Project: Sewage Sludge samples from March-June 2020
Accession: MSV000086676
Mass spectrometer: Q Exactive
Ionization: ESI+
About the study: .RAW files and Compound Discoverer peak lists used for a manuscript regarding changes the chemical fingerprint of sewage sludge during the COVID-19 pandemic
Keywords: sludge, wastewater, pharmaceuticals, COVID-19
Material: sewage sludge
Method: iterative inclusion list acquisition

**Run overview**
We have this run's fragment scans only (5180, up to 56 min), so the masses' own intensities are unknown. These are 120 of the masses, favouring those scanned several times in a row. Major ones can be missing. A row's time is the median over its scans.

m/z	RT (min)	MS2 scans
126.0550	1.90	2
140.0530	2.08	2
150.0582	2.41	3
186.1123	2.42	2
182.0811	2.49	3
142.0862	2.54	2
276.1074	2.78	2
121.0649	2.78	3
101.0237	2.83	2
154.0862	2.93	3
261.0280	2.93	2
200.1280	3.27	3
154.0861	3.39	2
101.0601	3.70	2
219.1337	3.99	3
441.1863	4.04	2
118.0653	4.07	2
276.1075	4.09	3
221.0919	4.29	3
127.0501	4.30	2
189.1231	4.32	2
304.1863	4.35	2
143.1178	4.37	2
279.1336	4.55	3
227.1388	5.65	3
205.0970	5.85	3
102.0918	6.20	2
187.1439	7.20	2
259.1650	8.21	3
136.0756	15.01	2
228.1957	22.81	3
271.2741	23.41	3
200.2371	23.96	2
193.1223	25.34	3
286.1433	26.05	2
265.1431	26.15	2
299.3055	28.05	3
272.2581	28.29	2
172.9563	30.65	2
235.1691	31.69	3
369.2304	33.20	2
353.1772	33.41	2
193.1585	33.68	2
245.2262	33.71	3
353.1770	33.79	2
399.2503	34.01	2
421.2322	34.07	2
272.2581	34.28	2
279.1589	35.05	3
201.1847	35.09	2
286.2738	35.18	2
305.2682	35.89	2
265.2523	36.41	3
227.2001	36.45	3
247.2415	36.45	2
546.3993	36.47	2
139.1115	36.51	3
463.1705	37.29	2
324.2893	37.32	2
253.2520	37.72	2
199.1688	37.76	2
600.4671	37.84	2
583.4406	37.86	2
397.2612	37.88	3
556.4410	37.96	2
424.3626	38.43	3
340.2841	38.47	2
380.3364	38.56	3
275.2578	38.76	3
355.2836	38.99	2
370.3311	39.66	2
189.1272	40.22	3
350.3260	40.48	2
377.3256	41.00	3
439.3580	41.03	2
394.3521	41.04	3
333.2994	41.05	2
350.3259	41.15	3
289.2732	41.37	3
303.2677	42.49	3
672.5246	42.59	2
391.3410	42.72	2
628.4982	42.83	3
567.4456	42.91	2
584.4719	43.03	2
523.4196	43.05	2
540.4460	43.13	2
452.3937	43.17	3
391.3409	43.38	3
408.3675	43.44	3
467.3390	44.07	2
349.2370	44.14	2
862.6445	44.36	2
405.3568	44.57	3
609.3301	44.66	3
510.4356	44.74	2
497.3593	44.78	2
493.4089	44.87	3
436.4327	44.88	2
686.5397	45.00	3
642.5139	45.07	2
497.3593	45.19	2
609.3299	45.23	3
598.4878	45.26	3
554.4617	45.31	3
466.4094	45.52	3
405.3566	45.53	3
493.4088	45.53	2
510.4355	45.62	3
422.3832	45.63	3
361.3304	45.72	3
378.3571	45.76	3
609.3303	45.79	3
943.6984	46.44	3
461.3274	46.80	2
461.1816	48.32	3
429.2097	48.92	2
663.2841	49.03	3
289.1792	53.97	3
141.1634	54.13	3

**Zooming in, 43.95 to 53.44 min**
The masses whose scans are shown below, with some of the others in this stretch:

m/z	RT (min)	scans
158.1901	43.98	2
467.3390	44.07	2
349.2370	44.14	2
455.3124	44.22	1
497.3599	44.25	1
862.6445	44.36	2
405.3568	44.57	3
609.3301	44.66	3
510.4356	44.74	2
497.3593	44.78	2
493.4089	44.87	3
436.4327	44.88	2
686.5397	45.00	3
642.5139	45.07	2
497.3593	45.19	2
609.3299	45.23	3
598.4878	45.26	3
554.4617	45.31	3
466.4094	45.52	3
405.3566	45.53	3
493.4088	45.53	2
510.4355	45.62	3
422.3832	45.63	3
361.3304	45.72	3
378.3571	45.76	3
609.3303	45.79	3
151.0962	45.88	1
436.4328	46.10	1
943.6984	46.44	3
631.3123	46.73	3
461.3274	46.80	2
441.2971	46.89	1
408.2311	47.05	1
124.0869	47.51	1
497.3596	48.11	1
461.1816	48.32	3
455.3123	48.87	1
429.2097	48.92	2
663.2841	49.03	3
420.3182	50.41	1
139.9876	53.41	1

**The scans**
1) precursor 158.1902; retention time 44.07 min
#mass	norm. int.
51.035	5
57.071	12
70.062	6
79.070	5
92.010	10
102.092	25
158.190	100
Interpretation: Ion formula C10H24N+; adduct and structure open.

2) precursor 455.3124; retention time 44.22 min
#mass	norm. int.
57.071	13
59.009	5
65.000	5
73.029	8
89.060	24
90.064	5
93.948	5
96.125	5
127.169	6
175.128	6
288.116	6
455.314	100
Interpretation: Tentatively 2-O-(8-methylnonyl) 1-O-nonyl benzene-1,2-dicarboxylate, CCCCCCCCCOC(=O)c1ccccc1C(=O)OCCCCCCCC(C)C or a related isomer (C27H44O4, [M+Na]+). This ion alone may not settle the call. Estimated probability 0.52.
Annotated peaks:
  455.314: C27H44NaO4+ precursor
  73.029: C3H5O2+
  65.000: C2H2NaO+
  57.071: C4H9+

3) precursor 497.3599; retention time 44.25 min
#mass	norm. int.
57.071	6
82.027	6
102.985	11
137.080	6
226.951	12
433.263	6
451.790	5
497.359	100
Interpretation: Ion formula C30H50NaO4+; adduct and structure open. This ion alone may not settle the call.

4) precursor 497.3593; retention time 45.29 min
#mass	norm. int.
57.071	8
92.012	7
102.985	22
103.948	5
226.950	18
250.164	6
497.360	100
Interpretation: Ion formula C30H50NaO4+; adduct and structure open. This ion alone may not settle the call.

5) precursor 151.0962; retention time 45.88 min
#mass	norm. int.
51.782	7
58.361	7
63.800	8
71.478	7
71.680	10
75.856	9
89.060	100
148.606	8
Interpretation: Likely formula C6H14O4 ([M+H]+, ion C6H15O4+). This scan alone may not settle the call. Estimated probability 0.88.
Ranked candidates for C6H14O4 [M+H]+:
  Triethylene glycol, OCCOCCOCCO (37%)
  other (63%)
Annotated peaks:
  89.060: C4H9O2+ (C2H6O2 lost)

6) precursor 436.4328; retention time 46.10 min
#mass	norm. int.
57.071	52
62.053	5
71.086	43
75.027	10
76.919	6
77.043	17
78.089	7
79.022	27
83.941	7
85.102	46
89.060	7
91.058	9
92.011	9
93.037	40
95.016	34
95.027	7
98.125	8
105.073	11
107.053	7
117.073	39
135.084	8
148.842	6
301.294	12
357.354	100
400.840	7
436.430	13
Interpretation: Small ions: 89.060 C4H9O2+, 85.102 C6H13+.

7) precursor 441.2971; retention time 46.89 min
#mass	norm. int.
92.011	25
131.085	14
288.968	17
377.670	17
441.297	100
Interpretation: Tentatively Diisononyl phthalate, CC(C)CCCCCCOC(=O)c1ccccc1C(=O)OCCCCCCC(C)C or a related isomer (C26H42O4, [M+Na]+). Estimated probability 0.54. Class: Benzene and substituted derivatives. This ion alone may not settle the call.
Annotated peaks:
  441.297: C26H42NaO4+ precursor
  131.085: C10H11+

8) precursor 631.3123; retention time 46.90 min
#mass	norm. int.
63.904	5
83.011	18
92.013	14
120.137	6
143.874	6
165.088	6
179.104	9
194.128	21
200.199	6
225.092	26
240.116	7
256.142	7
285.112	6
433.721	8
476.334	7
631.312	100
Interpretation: Unassigned.

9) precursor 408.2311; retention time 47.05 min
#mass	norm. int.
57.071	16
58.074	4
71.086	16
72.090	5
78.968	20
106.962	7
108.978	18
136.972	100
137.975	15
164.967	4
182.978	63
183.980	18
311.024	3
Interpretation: Likely formula C20H38O4S2 ([M+H]+, ion C20H39O4S2+). The selected precursor is its M+1 isotope peak. Estimated probability 0.78.

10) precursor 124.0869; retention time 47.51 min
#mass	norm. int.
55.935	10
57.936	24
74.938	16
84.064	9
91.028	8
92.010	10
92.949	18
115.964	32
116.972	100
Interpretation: Reads as inorganic or metal-containing ion. Estimated probability 0.80.

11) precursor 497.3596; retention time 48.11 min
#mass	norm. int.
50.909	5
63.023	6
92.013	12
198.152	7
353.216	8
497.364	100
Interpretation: Ion formula C30H50NaO4+; adduct and structure open. This ion alone may not settle the call.

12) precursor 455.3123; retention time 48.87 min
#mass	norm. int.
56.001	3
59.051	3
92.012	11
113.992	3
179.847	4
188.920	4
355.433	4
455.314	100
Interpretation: Ion formula C27H44NaO4+; adduct and structure open. This ion alone may not settle the call.

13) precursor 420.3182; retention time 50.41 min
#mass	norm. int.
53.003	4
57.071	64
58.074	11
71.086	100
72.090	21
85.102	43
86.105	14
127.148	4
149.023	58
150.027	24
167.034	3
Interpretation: Tentatively Diisononyl phthalate, CC(C)CCCCCCOC(=O)c1ccccc1C(=O)OCCCCCCC(C)C or a related isomer (C26H42O4, [M+H]+). The selected precursor is its M+1 isotope peak. Estimated probability 0.52.

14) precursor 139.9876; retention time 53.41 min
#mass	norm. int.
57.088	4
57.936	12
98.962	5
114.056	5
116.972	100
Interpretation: Reads as inorganic or metal-containing ion. Estimated probability 0.80.

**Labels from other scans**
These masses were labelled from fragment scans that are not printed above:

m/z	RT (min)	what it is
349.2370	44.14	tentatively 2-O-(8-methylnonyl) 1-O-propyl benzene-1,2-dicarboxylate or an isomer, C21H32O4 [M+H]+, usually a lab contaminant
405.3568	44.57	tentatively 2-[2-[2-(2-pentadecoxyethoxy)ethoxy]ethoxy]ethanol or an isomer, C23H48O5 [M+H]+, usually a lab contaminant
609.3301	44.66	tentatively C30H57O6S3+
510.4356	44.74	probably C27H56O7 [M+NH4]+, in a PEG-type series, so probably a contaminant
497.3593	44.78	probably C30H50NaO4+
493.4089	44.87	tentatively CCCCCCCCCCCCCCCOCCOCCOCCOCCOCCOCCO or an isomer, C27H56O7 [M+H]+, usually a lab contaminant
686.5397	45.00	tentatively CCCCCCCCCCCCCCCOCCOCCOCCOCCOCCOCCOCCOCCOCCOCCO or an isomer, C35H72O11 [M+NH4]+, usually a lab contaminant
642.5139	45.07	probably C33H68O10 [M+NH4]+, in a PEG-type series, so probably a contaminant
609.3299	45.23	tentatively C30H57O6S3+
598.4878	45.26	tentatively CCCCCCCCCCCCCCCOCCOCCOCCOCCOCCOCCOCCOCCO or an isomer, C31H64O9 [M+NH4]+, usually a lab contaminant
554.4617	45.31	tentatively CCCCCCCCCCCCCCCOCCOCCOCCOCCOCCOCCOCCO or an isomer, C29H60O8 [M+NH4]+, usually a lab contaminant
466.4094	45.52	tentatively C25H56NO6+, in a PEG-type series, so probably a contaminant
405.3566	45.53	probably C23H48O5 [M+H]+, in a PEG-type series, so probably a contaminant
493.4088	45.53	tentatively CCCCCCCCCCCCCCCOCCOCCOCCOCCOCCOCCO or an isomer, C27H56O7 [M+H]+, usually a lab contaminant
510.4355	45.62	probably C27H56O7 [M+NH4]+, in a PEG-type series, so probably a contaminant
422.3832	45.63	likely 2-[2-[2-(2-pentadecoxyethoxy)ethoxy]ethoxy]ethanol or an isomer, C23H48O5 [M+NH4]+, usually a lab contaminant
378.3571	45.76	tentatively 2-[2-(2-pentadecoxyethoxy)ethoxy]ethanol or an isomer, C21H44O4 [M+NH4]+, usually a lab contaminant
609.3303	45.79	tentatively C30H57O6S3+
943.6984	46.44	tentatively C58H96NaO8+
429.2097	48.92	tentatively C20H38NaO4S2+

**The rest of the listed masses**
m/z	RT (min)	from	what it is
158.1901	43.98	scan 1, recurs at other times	probably C10H24N+ (perhaps background, or a peak's tail)
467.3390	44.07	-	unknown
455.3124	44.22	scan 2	tentatively 2-O-(8-methylnonyl) 1-O-nonyl benzene-1,2-dicarboxylate or an isomer, C27H44O4 [M+Na]+, usually a lab contaminant
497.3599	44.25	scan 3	probably C30H50NaO4+
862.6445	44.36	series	likely a PEG-type polymer or detergent, one of a series with steps of C2H4O
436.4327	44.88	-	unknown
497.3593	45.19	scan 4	probably C30H50NaO4+
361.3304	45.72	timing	probably [M+H]+ of the molecule that gives 378.3571 (tentatively 2-[2-(2-pentadecoxyethoxy)ethoxy]ethanol or an isomer), usually a lab contaminant
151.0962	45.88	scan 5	probably C6H14O4 [M+H]+
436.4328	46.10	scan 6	unknown
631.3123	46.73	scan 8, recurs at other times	unknown (perhaps background, or a peak's tail)
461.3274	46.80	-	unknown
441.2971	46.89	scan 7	tentatively Diisononyl phthalate or an isomer, C26H42O4 [M+Na]+, usually a lab contaminant
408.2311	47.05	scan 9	perhaps an isotope peak of C20H39O4S2+
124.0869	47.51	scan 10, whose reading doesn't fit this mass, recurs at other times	unknown (perhaps background, or a peak's tail)
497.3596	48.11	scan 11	probably C30H50NaO4+
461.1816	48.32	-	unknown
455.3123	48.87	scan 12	probably C27H44NaO4+
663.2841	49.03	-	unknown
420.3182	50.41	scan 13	perhaps an isotope peak of C26H43O4+
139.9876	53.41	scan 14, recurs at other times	probably an inorganic or metal-containing ion (perhaps background, or a peak's tail)

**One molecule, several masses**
- At 45.76 min, 2 masses probably come from one molecule, tentatively 2-[2-(2-pentadecoxyethoxy)ethoxy]ethanol or an isomer (C21H44O4), usually a lab contaminant: 378.3571 [M+NH4]+ and 361.3304 [M+H]+.